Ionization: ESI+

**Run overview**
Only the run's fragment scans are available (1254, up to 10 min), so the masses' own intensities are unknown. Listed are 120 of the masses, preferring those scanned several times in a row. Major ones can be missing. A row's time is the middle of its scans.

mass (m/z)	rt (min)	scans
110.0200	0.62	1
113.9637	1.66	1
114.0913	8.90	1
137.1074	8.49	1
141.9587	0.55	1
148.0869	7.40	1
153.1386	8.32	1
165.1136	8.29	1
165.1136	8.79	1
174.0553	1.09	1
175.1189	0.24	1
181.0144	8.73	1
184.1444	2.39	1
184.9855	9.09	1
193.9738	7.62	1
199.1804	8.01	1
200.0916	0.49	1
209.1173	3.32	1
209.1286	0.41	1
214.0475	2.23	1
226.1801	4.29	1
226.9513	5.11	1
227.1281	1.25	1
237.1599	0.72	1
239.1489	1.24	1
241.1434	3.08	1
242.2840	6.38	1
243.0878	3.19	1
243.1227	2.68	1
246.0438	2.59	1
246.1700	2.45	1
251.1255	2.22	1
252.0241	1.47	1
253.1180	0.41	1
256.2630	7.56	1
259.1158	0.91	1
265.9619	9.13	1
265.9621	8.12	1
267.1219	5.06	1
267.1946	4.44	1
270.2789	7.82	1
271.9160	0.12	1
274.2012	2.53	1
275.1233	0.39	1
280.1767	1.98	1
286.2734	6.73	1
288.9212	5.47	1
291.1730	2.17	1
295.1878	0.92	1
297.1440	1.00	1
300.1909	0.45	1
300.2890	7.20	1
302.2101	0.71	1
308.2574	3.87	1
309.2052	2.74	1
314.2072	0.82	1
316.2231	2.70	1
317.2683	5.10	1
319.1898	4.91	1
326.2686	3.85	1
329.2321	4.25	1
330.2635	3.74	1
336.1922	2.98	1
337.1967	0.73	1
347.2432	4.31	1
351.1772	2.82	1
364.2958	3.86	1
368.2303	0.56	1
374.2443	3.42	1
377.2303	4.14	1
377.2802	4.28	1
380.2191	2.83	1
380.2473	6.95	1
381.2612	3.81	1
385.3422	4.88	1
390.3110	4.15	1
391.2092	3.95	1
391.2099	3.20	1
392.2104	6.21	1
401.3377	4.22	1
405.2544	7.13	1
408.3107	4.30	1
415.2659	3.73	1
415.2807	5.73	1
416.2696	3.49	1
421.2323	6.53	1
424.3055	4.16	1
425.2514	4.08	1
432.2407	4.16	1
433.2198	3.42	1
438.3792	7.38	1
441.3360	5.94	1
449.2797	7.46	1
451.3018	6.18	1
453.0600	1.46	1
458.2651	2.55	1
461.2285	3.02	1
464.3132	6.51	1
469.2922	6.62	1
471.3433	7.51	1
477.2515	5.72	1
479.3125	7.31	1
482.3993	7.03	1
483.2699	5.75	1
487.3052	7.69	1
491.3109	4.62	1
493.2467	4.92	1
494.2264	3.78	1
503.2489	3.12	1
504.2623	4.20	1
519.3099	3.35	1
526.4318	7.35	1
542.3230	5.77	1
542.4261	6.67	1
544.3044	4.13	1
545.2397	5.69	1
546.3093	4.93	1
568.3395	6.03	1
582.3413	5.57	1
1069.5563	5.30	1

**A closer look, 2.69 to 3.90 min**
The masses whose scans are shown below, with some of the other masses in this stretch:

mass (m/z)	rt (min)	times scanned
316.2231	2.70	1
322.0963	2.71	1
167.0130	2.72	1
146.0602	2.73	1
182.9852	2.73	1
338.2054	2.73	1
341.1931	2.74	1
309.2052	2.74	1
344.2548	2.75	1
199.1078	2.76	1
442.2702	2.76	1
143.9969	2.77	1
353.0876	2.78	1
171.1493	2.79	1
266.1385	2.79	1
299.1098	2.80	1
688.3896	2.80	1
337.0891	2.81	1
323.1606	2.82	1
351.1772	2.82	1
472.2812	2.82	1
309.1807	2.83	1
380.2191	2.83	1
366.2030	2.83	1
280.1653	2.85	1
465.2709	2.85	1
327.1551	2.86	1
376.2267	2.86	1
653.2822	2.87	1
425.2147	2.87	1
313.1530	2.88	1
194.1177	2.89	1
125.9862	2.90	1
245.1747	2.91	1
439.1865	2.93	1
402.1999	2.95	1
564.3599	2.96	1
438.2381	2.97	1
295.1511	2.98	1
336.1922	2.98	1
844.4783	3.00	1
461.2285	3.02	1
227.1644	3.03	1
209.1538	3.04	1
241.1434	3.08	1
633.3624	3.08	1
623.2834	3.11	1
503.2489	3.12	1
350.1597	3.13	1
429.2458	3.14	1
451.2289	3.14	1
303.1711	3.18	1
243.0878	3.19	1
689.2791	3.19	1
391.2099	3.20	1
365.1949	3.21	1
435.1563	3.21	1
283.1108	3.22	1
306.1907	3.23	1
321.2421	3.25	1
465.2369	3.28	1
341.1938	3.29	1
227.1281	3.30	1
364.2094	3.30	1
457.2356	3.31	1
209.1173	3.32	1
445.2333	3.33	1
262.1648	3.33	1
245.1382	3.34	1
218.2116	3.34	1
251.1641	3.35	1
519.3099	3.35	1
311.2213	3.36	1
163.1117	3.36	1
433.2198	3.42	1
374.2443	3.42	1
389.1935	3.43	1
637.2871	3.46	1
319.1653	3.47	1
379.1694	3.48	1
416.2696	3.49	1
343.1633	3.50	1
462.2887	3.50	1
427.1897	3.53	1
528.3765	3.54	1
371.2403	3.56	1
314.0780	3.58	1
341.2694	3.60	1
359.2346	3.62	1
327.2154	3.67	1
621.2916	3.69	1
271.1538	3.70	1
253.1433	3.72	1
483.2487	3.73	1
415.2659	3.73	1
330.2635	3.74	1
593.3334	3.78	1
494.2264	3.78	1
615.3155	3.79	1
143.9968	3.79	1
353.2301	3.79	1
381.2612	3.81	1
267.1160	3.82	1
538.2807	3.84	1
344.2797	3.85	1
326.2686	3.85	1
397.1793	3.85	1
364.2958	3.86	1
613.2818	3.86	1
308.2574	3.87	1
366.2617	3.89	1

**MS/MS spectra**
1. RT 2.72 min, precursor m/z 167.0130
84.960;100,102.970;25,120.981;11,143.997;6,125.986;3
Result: Reads as inorganic or metal-containing ion. Estimated probability 0.80.

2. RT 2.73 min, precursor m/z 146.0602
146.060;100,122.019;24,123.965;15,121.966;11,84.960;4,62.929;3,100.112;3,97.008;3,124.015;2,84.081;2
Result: Best ion formula, uncertain: C9H8NO+.

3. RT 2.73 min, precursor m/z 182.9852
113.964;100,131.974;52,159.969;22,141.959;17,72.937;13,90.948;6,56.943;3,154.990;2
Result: Reads as inorganic or metal-containing ion. Estimated probability 0.80.

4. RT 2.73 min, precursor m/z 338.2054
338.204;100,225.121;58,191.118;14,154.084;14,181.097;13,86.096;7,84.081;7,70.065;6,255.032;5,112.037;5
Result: Likely formula C15H29N3O4 ([M+Na]+, ion C15H29N3NaO4+). Estimated probability 0.95.
Fragment ions:
- m/z 70.065 C4H8N+
- m/z 84.081 C5H10N+
- m/z 86.096 C5H12N+
- m/z 112.037 C3H7NNaO2+
- m/z 154.084 C6H13NNaO2+
- m/z 181.097 C9H13N2O2+
- m/z 225.121 C9H18N2NaO3+
- m/z 338.204 C15H29N3NaO4+ precursor

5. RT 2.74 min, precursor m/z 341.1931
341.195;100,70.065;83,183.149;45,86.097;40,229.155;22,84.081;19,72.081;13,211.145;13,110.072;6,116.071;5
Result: By mass alone: 116.071 C5H10NO2+, 86.097 C5H12N+, 84.081 C5H10N+, 72.081 C4H10N+, 70.065 C4H8N+. Commonly read as 86.097 (leucine or isoleucine immonium), 84.081 (lysine or pipecolate immonium), 70.065 (proline immonium), though other structures fit. No confident formula. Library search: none.

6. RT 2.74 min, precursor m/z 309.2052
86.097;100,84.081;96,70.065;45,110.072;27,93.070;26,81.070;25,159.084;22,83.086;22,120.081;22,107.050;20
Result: By mass alone: 120.081 C8H10N+, 107.050 C7H7O+, 93.070 C7H9+, 86.097 C5H12N+, 84.081 C5H10N+, 83.086 C6H11+, 81.070 C6H9+, 70.065 C4H8N+. Commonly read as 120.081 (phenylalanine immonium), 86.097 (leucine or isoleucine immonium), 84.081 (lysine or pipecolate immonium), though other structures fit. No confident formula. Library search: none.

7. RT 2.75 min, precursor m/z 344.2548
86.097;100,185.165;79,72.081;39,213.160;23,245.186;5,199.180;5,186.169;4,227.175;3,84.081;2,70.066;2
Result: Likely formula C17H33N3O4 ([M+H]+, ion C17H34N3O4+). Estimated probability 0.99. Class: Polypeptides.
Chance of each structure for C17H33N3O4 [M+H]+:
- 0.06 Val-Ile-Ile, CCC(C)C(NC(=O)C(NC(=O)C(N)C(C)C)C(C)CC)C(=O)O
- 0.04 Val-Ile-Leu, CCC(C)C(NC(=O)C(N)C(C)C)C(=O)NC(CC(C)C)C(=O)O
- 0.03 Val-Leu-Ile, CCC(C)C(NC(=O)C(CC(C)C)NC(=O)C(N)C(C)C)C(=O)O
- 0.87 something else
Fragment ions:
- m/z 72.081 C4H10N+
- m/z 86.097 C5H12N+
- m/z 185.165 C10H21N2O+
- m/z 199.180 C11H23N2O+
- m/z 213.160 C11H21N2O2+
- m/z 245.186 C12H25N2O3+ (C5H9NO lost)

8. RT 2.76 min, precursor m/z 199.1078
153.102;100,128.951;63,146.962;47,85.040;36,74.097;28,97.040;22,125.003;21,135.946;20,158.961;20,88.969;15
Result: Likely formula C9H14N2O3 ([M+H]+, ion C9H15N2O3+). Much of the strong signal is not assigned to this ion.

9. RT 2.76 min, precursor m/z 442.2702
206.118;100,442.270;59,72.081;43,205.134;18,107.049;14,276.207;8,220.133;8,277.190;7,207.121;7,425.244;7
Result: Likely formula C25H35N3O4 ([M+H]+, ion C25H36N3O4+). Estimated probability 0.97. Class: Phenols.
Chance of each structure for C25H35N3O4 [M+H]+:
- 0.17 NCCCCN(CCCNC(=O)CCc1ccc(O)cc1)C(=O)CCc1ccc(O)cc1 (in silico)
- 0.03 O=C(CCc1ccc(O)cc1)NCCCCNCCCNC(=O)CCc1ccc(O)cc1 (in silico)
- 0.80 something else
Fragment ions:
- m/z 72.081 C4H10N+
- m/z 107.049 C7H7O+
- m/z 205.134 C12H17N2O+
- m/z 206.118 C12H16NO2+
- m/z 220.133 C13H18NO2+
- m/z 276.207 C16H26N3O+
- m/z 277.190 C16H25N2O2+
- m/z 425.244 C25H33N2O4+ (NH3 lost)
- m/z 442.270 C25H36N3O4+ precursor

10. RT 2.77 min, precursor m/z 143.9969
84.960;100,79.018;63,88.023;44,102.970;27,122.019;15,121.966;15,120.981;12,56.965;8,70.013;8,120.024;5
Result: Reads as inorganic or metal-containing ion. This scan alone may not settle the call. Estimated probability 0.78.

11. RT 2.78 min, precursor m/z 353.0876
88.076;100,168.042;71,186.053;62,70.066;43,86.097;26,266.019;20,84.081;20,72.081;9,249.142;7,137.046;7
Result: Reads as metal adduct ion. Estimated probability 0.54.

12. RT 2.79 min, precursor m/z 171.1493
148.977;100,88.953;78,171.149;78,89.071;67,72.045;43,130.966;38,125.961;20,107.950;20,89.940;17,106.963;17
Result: Best ion formula, uncertain: C9H19N2O+. Much of the strong signal is not assigned to this ion.

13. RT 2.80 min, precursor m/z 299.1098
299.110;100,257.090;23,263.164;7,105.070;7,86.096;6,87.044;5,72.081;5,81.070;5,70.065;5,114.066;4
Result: By mass alone: 114.066 C4H8N3O+, 105.070 C8H9+, 87.044 C4H7O2+, 86.096 C5H12N+, 81.070 C6H9+, 72.081 C4H10N+, 70.065 C4H8N+. Commonly read as 86.096 (leucine or isoleucine immonium), 70.065 (proline immonium), though other structures fit. Tentative formulas, best first: C10H15N6O5+, score 0.37. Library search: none.

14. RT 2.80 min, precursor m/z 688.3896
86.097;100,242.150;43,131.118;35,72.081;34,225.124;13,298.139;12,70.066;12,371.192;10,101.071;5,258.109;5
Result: Likely formula C30H53N7O11 ([M+H]+, ion C30H54N7O11+). Estimated probability 0.74.
Fragment ions:
- m/z 70.066 C4H8N+
- m/z 72.081 C4H10N+
- m/z 86.097 C5H12N+
- m/z 101.071 C4H9N2O+
- m/z 131.118 C6H15N2O+
- m/z 225.124 C11H17N2O3+
- m/z 242.150 C11H20N3O3+
- m/z 298.139 C13H20N3O5+

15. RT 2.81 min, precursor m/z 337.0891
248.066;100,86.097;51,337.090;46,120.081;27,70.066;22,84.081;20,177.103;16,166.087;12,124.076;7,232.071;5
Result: By mass alone: 124.076 C7H10NO+, 120.081 C8H10N+, 86.097 C5H12N+, 84.081 C5H10N+, 70.066 C4H8N+. Commonly read as 120.081 (phenylalanine immonium), 86.097 (leucine or isoleucine immonium), 84.081 (lysine or pipecolate immonium), though other structures fit. No confident formula. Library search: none.

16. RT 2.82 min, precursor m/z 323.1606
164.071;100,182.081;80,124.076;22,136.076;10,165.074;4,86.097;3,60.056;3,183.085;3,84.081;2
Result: Best ion formula, uncertain: C16H23N2O5+. Estimated probability 0.51.
Fragment ions:
- m/z 124.076 C7H10NO+
- m/z 136.076 C8H10NO+
- m/z 164.071 C9H10NO2+
- m/z 182.081 C9H12NO3+

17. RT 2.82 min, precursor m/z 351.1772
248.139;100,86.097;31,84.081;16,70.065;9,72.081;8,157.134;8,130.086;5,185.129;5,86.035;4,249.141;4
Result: By mass alone: 157.134 C8H17N2O+, 86.097 C5H12N+, 84.081 C5H10N+, 72.081 C4H10N+, 70.065 C4H8N+. Commonly read as 86.097 (leucine or isoleucine immonium), 84.081 (lysine or pipecolate immonium), though other structures fit. Tentative formulas, best first: C15H23N6O4+, score 0.13. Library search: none.

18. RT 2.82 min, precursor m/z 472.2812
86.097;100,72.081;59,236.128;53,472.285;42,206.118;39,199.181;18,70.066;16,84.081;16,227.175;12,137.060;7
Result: Likely formula C26H37N3O5 ([M+H]+, ion C26H38N3O5+). Estimated probability 0.87. Class: Phenols. This scan alone may not settle the call.
Chance of each structure for C26H37N3O5 [M+H]+:
- 0.10 COc1cc(CCC(=O)NCCCN(CCCCN)C(=O)CCc2ccc(O)cc2)ccc1O (in silico)
- 0.04 COc1cc(CCC(=O)N(CCCCN)CCCNC(=O)CCc2ccc(O)cc2)ccc1O (in silico)
- 0.86 something else
Fragment ions:
- m/z 70.066 C4H8N+
- m/z 72.081 C4H10N+
- m/z 84.081 C5H10N+
- m/z 86.097 C5H12N+
- m/z 137.060 C8H9O2+
- m/z 199.181 C11H23N2O+
- m/z 206.118 C12H16NO2+
- m/z 227.175 C12H23N2O2+
- m/z 236.128 C13H18NO3+
- m/z 472.285 C26H38N3O5+ precursor

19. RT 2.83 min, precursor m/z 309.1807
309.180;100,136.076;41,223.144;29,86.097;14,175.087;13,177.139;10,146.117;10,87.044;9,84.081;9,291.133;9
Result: Likely formula C16H24N2O4 ([M+H]+, ion C16H25N2O4+). Estimated probability 0.79. Class: Carboxylic acids and derivatives.
Fragment ions:
- m/z 84.081 C5H10N+
- m/z 86.097 C5H12N+
- m/z 87.044 C4H7O2+
- m/z 136.076 C8H10NO+
- m/z 146.117 C7H16NO2+
- m/z 175.087 C10H11N2O+
- m/z 177.139 C11H17N2+
- m/z 223.144 C12H19N2O2+ (C4H6O2 lost)
- m/z 309.180 C16H25N2O4+ precursor

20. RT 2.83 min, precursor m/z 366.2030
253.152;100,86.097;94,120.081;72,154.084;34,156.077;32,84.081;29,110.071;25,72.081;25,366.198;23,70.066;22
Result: Likely formula C18H27N3O5 ([M+H]+, ion C18H28N3O5+). Estimated probability 0.78.
Fragment ions:
- m/z 70.066 C4H8N+
- m/z 72.081 C4H10N+
- m/z 84.081 C5H10N+
- m/z 86.097 C5H12N+
- m/z 110.071 C5H8N3+
- m/z 120.081 C8H10N+
- m/z 156.077 C6H10N3O2+

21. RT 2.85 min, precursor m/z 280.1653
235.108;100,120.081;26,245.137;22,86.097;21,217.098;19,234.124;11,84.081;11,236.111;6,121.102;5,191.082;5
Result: Best ion formula, uncertain: C14H22N3O3+. Estimated probability 0.66.
Fragment ions:
- m/z 84.081 C5H10N+
- m/z 86.097 C5H12N+
- m/z 120.081 C8H10N+
- m/z 121.102 C9H13+
- m/z 191.082 C10H11N2O2+ (C4H11NO lost)
- m/z 217.098 C12H13N2O2+
- m/z 234.124 C12H16N3O2+ (C2H6O lost)
- m/z 235.108 C12H15N2O3+ (C2H7N lost)

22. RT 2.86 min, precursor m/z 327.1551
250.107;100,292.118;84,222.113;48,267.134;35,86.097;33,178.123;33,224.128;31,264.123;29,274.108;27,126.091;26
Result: Best ion formula, uncertain: C15H23N2O6+. Estimated probability 0.52.
Fragment ions:
- m/z 86.097 C5H12N+
- m/z 126.091 C7H12NO+
- m/z 178.123 C11H16NO+
- m/z 222.113 C12H16NO3+
- m/z 224.128 C12H18NO3+
- m/z 250.107 C13H16NO4+ (C2H7NO2 lost)
- m/z 264.123 C14H18NO4+ (CH5NO2 lost)
- m/z 267.134 C13H19N2O4+ (C2H4O2 lost)
- m/z 274.108 C15H16NO4+ (2 H2O + NH3 lost)
- m/z 292.118 C15H18NO5+ (H2O + NH3 lost)

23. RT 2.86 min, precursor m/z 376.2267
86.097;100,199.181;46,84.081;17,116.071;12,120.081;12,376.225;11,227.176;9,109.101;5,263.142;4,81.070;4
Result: Tentatively Leu-Ile-Met, CCC(C)C(NC(=O)C(N)CC(C)C)C(=O)NC(CCSC)C(=O)O or a related isomer (C17H33N3O4S, [M+H]+). Estimated probability 0.52.
Fragment ions:
- m/z 81.070 C6H9+
- m/z 84.081 C5H10N+
- m/z 86.097 C5H12N+
- m/z 109.101 C8H13+
- m/z 116.071 C5H10NO2+
- m/z 120.081 C8H10N+
- m/z 199.181 C11H23N2O+
- m/z 227.176 C12H23N2O2+
- m/z 263.142 C11H23N2O3S+
- m/z 376.225 C17H34N3O4S+ precursor

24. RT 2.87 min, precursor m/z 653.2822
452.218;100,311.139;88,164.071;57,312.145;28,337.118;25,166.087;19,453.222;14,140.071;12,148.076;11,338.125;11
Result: By mass alone: 140.071 C7H10NO2+. No confident formula. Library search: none.

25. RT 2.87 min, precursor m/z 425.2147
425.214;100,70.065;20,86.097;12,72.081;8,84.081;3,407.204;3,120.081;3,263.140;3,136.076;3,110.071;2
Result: Best ion formula, uncertain: C18H29N6O6+. This spectrum alone may not be enough to confirm it. Estimated probability 0.56.
Chance of each structure for C18H28N6O6 [M+H]+:
- 0.19 Ser-Arg-Tyr, NC(N)=NCCCC(NC(=O)C(N)CO)C(=O)NC(Cc1ccc(O)cc1)C(=O)O
- 0.81 something else
Fragment ions:
- m/z 70.065 C4H8N+
- m/z 72.081 C4H10N+
- m/z 84.081 C5H10N+
- m/z 86.097 C5H12N+
- m/z 110.071 C5H8N3+
- m/z 120.081 C8H10N+
- m/z 136.076 C8H10NO+
- m/z 263.140 C14H19N2O3+
- m/z 407.204 C18H27N6O5+ (H2O lost)
- m/z 425.214 C18H29N6O6+ precursor

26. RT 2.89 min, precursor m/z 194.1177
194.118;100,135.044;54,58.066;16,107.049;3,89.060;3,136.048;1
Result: Tentatively (4-carboxyphenyl)methyl-trimethylazanium, C[N+](C)(C)Cc1ccc(C(=O)O)cc1 (C11H16NO2, [M]+). Estimated probability 0.58.
Chance of each structure for C11H16NO2 [M]+:
- 0.58 (4-carboxyphenyl)methyl-trimethylazanium, C[N+](C)(C)Cc1ccc(C(=O)O)cc1
- 0.06 (3-carboxyphenyl)methyl-trimethylazanium, C[N+](C)(C)Cc1cccc(C(=O)O)c1
- 0.36 something else
Fragment ions:
- m/z 58.066 C3H8N+
- m/z 107.049 C7H7O+ (C4H9NO lost)
- m/z 135.044 C8H7O2+ (C3H9N lost)
- m/z 194.118 C11H16NO2+ precursor

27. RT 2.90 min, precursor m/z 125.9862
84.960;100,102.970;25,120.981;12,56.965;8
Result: Probably not a sample metabolite as such: calcium adduct ion, CaC3H4NO2+. Estimated probability 0.65.

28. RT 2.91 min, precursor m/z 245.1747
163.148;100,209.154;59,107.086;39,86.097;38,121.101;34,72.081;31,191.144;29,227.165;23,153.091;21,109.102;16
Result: Losses from the precursor: H2O to 227.165, 2 H2O to 209.154, 3 H2O to 191.144. By mass alone: 109.102 C8H13+, 86.097 C5H12N+, 72.081 C4H10N+. Commonly read as 86.097 (leucine or isoleucine immonium), though other structures fit. No confident formula. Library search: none.

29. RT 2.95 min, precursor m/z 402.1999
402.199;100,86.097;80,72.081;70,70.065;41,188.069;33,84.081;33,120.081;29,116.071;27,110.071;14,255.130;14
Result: By mass alone: 120.081 C8H10N+, 116.071 C5H10NO2+, 86.097 C5H12N+, 84.081 C5H10N+, 72.081 C4H10N+, 70.065 C4H8N+. Commonly read as 120.081 (phenylalanine immonium), 86.097 (leucine or isoleucine immonium), 84.081 (lysine or pipecolate immonium), though other structures fit. No confident formula. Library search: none.

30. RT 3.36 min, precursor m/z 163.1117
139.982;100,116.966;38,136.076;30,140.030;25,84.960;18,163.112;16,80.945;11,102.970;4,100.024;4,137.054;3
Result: The ion is C11H15O+. This scan alone may not settle the call. Much of the strong signal is not assigned to this ion.

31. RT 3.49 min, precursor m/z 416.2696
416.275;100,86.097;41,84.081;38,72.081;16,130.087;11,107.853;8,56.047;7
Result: By mass alone: 130.087 C6H12NO2+, 86.097 C5H12N+, 84.081 C5H10N+, 72.081 C4H10N+. Commonly read as 86.097 (leucine or isoleucine immonium), 84.081 (lysine or pipecolate immonium), though other structures fit. No confident formula. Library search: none.

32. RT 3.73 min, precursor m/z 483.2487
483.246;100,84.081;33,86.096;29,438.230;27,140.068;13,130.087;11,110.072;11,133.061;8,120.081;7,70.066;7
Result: By mass alone: 130.087 C6H12NO2+, 120.081 C8H10N+, 86.096 C5H12N+, 84.081 C5H10N+, 70.066 C4H8N+. Commonly read as 120.081 (phenylalanine immonium), 86.096 (leucine or isoleucine immonium), 84.081 (lysine or pipecolate immonium), though other structures fit. No confident formula. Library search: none.

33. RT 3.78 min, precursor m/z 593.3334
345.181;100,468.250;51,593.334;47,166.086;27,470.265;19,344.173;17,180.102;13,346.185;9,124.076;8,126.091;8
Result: Tentatively Urobilinogen, CCC1=C(C)C(Cc2[nH]c(Cc3[nH]c(CC4NC(=O)C(C)=C4CC)c(C)c3CCC(=O)O)c(CCC(=O)O)c2C)NC1=O (C33H44N4O6, [M+H]+). Estimated probability 0.54. Class: Tetrapyrroles and derivatives.
Chance of each structure for C33H44N4O6 [M+H]+:
- 0.54 Urobilinogen, CCC1=C(C)C(Cc2[nH]c(Cc3[nH]c(CC4NC(=O)C(C)=C4CC)c(C)c3CCC(=O)O)c(CCC(=O)O)c2C)NC1=O
- 0.46 something else
Fragment ions:
- m/z 124.076 C7H10NO+
- m/z 126.091 C7H12NO+
- m/z 166.086 C9H12NO2+
- m/z 180.102 C10H14NO2+
- m/z 344.173 C19H24N2O4+•
- m/z 345.181 C19H25N2O4+
- m/z 468.250 C26H34N3O5+
- m/z 470.265 C26H36N3O5+
- m/z 593.334 C33H45N4O6+ precursor

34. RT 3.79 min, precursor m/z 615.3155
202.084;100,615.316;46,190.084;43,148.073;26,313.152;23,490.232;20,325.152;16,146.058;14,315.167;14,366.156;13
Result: Elutes with scan 33, and together they fit one molecule, C33H44N4O6, as [M+H]+ there and [M+Na]+ here. Tentatively Urobilinogen, CCC1=C(C)C(Cc2[nH]c(Cc3[nH]c(CC4NC(=O)C(C)=C4CC)c(C)c3CCC(=O)O)c(CCC(=O)O)c2C)NC1=O (C33H44N4O6, [M+Na]+). Estimated probability 0.64. Class: Tetrapyrroles and derivatives.
Chance of each structure for C33H44N4O6 [M+Na]+:
- 0.64 Urobilinogen, CCC1=C(C)C(Cc2[nH]c(Cc3[nH]c(CC4NC(=O)C(C)=C4CC)c(C)c3CCC(=O)O)c(CCC(=O)O)c2C)NC1=O
- 0.04 CCC1=C(C)C(Cc2[nH]c(Cc3[nH]c(CC4NC(=O)C(CC)=C4C)c(C)c3CCC(=O)O)c(CCC(=O)O)c2C)NC1=O
- 0.32 something else
Fragment ions:
- m/z 146.058 C7H9NNaO+
- m/z 148.073 C7H11NNaO+
- m/z 190.084 C9H13NNaO2+
- m/z 202.084 C10H13NNaO2+
- m/z 615.316 C33H44N4NaO6+ precursor

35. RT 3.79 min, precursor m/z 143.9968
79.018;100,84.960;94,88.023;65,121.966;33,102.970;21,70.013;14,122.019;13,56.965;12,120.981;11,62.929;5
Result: Reads as inorganic or metal-containing ion. This scan alone may not settle the call. Estimated probability 0.78.

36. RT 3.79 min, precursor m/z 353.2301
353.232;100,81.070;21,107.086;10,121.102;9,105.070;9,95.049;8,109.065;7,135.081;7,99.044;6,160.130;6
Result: Best ion formula, uncertain: C20H33O5+. This scan alone may not settle the call. Estimated probability 0.71.
Fragment ions:
- m/z 81.070 C6H9+
- m/z 95.049 C6H7O+
- m/z 99.044 C5H7O2+
- m/z 105.070 C8H9+
- m/z 107.086 C8H11+
- m/z 109.065 C7H9O+
- m/z 121.102 C9H13+
- m/z 135.081 C9H11O+
- m/z 353.232 C20H33O5+ precursor

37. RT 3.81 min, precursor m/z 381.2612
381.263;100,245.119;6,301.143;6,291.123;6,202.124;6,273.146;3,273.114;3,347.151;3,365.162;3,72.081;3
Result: By mass alone: 72.081 C4H10N+. No confident formula. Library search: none.

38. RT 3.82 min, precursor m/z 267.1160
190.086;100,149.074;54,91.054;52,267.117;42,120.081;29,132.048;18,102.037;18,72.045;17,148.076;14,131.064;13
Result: Tentatively 3-[(2-phenylacetyl)amino]-N-(2-sulfanylethyl)propanamide, O=C(CCNC(=O)Cc1ccccc1)NCCS (C13H18N2O2S, [M+H]+). Estimated probability 0.65.
Chance of each structure for C13H18N2O2S [M+H]+:
- 0.65 3-[(2-phenylacetyl)amino]-N-(2-sulfanylethyl)propanamide, O=C(CCNC(=O)Cc1ccccc1)NCCS
- 0.35 something else
Fragment ions:
- m/z 72.045 C3H6NO+
- m/z 91.054 C7H7+
- m/z 102.037 C4H8NS+
- m/z 120.081 C8H10N+
- m/z 131.064 C5H11N2S+
- m/z 132.048 C5H10NOS+
- m/z 148.076 C9H10NO+
- m/z 149.074 C5H13N2OS+
- m/z 190.086 C11H12NO2+ (C2H7NS lost)
- m/z 267.117 C13H19N2O2S+ precursor

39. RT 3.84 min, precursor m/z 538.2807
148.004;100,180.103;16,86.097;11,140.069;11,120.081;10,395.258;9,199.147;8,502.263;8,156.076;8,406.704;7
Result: Tentatively Taurocholic acid, CC(CCC(=O)NCCS(=O)(=O)O)C1CCC2C3C(O)CC4CC(O)CCC4(C)C3CC(O)C12C or a related isomer (C26H45NO7S, [M+Na]+). Estimated probability 0.62. Class: Steroids and steroid derivatives.
Chance of each structure for C26H45NO7S [M+Na]+:
- 0.08 CC(CCC(=O)NCCS(=O)(=O)O)C1CCC2C3(O)CCC4CC(O)CCC4(C)C3CC(O)C12C
- 0.08 CC(CCC(=O)NCCS(=O)(=O)O)C1CCC2C3C(O)CC4CC(O)CCC4(C)C3(O)CCC12C
- 0.08 Taurocholic acid, CC(CCC(=O)NCCS(=O)(=O)O)C1CCC2C3C(O)CC4CC(O)CCC4(C)C3CC(O)C12C
- 0.07 CC(CCC(=O)NCCS(=O)(=O)O)C1CCC2C3CC(O)C4CC(O)CCC4(C)C3CC(O)C12C
- 0.03 CC(CCC(=O)NCCS(=O)(=O)O)C1CCC2C3CC(O)C4(O)CC(O)CCC4(C)C3CCC12C (in silico)
- 0.66 something else
Fragment ions:
- m/z 86.097 C5H12N+
- m/z 120.081 C8H10N+
- m/z 140.069 C5H11NNaO2+
- m/z 148.004 C2H7NNaO3S+
- m/z 180.103 C10H14NO2+
- m/z 395.258 C21H40NaO3S+

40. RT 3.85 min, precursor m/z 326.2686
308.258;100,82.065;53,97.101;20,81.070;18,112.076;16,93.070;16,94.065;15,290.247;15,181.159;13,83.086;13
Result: A weak lead: SPB 19:3;O3, C19H35NO3, [M+H]+. Estimated probability 0.74.
Fragment ions:
- m/z 81.070 C6H9+
- m/z 82.065 C5H8N+
- m/z 83.086 C6H11+
- m/z 93.070 C7H9+
- m/z 94.065 C6H8N+
- m/z 97.101 C7H13+
- m/z 112.076 C6H10NO+
- m/z 181.159 C12H21O+
- m/z 290.247 C19H32NO+ (2 H2O lost)
- m/z 308.258 C19H34NO2+ (H2O lost)

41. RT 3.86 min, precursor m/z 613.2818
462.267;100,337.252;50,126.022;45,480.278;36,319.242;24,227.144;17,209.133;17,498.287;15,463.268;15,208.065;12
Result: Tentatively 3-Sulfocholyltaurine, CC(CCC(=O)NCCS(=O)(=O)O)C1CCC2C3C(O)CC4CC(OS(=O)(=O)O)CCC4(C)C3CC(O)C12C or a related isomer (C26H45NO10S2, [M+NH4]+). Estimated probability 0.52. Class: Steroids and steroid derivatives.
Chance of each structure for C26H45NO10S2 [M+NH4]+:
- 0.28 3-Sulfocholyltaurine, CC(CCC(=O)NCCS(=O)(=O)O)C1CCC2C3C(O)CC4CC(OS(=O)(=O)O)CCC4(C)C3CC(O)C12C
- 0.14 CC(CCC(=O)NCCS(=O)(=O)O)C1CCC2C3C(OS(=O)(=O)O)CC4CC(O)CCC4(C)C3CC(O)C12C
- 0.03 CC(CCC(=O)NCCS(=O)(=O)O)C1CCC2C3C(O)CC4CC(O)CCC4(C)C3CC(OS(=O)(=O)O)C12C (in silico)
- 0.55 something else
Fragment ions:
- m/z 126.022 C2H8NO3S+
- m/z 208.065 C7H14NO4S+
- m/z 227.144 C16H19O+
- m/z 480.278 C22H42NO10+

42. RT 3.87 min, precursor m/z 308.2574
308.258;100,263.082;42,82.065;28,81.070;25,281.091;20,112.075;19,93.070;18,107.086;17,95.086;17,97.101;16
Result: Comes out with scan 40, and together they fit one molecule, C19H35NO3, as [M+H]+ there and [M+H-H2O]+ here. That would make the ion C19H34NO2+.
Fragment ions:
- m/z 81.070 C6H9+
- m/z 93.070 C7H9+
- m/z 95.086 C7H11+
- m/z 97.101 C7H13+
- m/z 107.086 C8H11+
- m/z 308.258 C19H34NO2+ precursor

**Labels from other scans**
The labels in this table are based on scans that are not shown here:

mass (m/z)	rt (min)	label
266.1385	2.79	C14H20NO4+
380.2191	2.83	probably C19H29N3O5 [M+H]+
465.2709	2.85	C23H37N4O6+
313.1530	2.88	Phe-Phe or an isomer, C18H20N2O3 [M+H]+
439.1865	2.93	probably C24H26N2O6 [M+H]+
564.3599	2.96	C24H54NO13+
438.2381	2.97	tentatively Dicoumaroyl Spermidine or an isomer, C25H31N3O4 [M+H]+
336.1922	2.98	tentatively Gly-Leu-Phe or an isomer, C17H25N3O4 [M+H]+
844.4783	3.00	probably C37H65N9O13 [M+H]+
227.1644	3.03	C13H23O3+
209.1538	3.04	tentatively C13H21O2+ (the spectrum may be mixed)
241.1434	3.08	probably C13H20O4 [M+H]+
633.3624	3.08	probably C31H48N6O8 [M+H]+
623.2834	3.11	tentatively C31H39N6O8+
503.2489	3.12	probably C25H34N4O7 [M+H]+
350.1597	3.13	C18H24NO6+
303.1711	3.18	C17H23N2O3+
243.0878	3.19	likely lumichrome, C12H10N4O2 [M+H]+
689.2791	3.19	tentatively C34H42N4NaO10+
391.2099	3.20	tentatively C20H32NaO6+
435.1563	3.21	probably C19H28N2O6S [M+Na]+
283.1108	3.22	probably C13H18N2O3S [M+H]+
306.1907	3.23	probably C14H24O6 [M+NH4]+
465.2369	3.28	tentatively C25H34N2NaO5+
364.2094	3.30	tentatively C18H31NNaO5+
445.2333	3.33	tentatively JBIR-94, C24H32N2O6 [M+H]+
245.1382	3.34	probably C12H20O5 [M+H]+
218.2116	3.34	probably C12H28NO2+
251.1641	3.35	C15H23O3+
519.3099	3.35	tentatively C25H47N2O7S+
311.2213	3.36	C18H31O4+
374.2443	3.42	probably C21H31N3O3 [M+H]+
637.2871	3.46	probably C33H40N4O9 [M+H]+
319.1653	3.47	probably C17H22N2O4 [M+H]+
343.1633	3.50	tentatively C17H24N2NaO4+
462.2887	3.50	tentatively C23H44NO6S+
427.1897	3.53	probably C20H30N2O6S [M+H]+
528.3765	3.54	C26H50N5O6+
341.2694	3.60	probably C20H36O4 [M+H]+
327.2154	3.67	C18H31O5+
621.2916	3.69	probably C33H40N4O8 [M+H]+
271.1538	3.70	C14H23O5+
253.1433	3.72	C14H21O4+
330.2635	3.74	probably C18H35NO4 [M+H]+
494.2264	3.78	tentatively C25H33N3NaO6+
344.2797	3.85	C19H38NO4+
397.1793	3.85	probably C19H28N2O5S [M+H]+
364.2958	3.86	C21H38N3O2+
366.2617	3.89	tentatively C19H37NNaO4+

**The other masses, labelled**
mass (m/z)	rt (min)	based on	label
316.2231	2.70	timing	probably [M+H]+ of the molecule that gives 338.2054 (C15H29N3O4)
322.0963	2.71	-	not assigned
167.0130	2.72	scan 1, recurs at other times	probably an inorganic or metal-containing ion (perhaps background, or a peak's tail)
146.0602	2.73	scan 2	tentatively C9H8NO+
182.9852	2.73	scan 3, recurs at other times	probably an inorganic or metal-containing ion (perhaps background, or a peak's tail)
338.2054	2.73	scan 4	probably C15H29N3O4 [M+Na]+
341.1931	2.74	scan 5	not assigned
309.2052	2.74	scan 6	not assigned
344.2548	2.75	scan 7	probably C17H33N3O4 [M+H]+
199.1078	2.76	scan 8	probably C9H14N2O3 [M+H]+ (the spectrum may be mixed)
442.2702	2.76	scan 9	probably C25H35N3O4 [M+H]+
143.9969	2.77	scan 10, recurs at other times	probably an inorganic or metal-containing ion (perhaps background, or a peak's tail)
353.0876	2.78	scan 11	probably a metal adduct ion
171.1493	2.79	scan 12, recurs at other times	tentatively C9H19N2O+ (the spectrum may be mixed) (perhaps background, or a peak's tail)
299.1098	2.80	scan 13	not assigned
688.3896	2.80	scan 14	probably C30H53N7O11 [M+H]+
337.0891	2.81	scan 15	not assigned
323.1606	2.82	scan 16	tentatively C16H23N2O5+
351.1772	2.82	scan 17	not assigned
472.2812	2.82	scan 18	probably C26H37N3O5 [M+H]+
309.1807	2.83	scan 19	probably C16H24N2O4 [M+H]+
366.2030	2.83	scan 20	probably C18H27N3O5 [M+H]+
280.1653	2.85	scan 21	tentatively C14H22N3O3+
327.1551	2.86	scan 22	tentatively C15H23N2O6+
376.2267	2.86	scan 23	tentatively Leu-Ile-Met or an isomer, C17H33N3O4S [M+H]+
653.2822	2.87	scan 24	not assigned
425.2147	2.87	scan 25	tentatively C18H29N6O6+
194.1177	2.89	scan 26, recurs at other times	tentatively (4-carboxyphenyl)methyl-trimethylazanium, C11H16NO2 [M]+, usually a lab contaminant (perhaps background, or a peak's tail)
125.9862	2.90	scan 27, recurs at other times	probably a calcium adduct ion (perhaps background, or a peak's tail)
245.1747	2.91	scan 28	not assigned
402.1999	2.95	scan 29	not assigned
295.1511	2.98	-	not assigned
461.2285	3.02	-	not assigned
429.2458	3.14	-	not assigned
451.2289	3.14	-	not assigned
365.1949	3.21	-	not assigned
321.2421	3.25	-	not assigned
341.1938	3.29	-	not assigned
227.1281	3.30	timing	probably [M+H-H2O]+ of the molecule that gives 245.1382 (C12H20O5)
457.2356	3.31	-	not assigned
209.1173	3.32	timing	probably [M+H-2H2O]+ of the molecule that gives 245.1382 (C12H20O5)
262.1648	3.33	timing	probably [M+NH4]+ of the molecule that gives 245.1382 (C12H20O5)
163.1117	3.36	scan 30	probably C11H15O+ (the spectrum may be mixed)
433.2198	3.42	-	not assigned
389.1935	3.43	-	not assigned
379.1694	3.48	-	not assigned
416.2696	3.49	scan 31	not assigned
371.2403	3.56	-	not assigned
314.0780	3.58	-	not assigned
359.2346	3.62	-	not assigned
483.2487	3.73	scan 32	not assigned
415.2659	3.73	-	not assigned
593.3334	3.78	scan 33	tentatively Urobilinogen, C33H44N4O6 [M+H]+
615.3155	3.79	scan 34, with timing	probably [M+Na]+ of the molecule that gives 593.3334 (tentatively Urobilinogen)
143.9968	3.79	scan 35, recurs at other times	probably an inorganic or metal-containing ion (perhaps background, or a peak's tail)
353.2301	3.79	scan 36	tentatively C20H33O5+
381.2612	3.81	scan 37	not assigned
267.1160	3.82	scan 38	tentatively 3-[(2-phenylacetyl)amino]-N-(2-sulfanylethyl)propanamide, C13H18N2O2S [M+H]+
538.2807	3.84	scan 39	tentatively Taurocholic acid or an isomer, C26H45NO7S [M+Na]+
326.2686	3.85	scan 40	tentatively SPB 19:3;O3, C19H35NO3 [M+H]+
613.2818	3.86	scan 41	tentatively 3-Sulfocholyltaurine or an isomer, C26H45NO10S2 [M+NH4]+
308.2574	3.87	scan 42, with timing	probably [M+H-H2O]+ of the molecule that gives 326.2686 (tentatively SPB 19:3;O3)

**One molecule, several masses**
- At 2.73 min, 2 masses probably come from one molecule, C15H29N3O4: 338.2054 [M+Na]+ and 316.2231 [M+H]+.
- At 3.34 min, 4 masses probably come from one molecule, C12H20O5: 245.1382 [M+H]+, 262.1648 [M+NH4]+, 227.1281 [M+H-H2O]+ and 209.1173 [M+H-2H2O]+.
- At 3.78 min, 2 masses probably come from one molecule, tentatively Urobilinogen (C33H44N4O6): 593.3334 [M+H]+ and 615.3155 [M+Na]+.
- At 3.85 min, 2 masses probably come from one molecule, tentatively SPB 19:3;O3 (C19H35NO3): 326.2686 [M+H]+ and 308.2574 [M+H-H2O]+.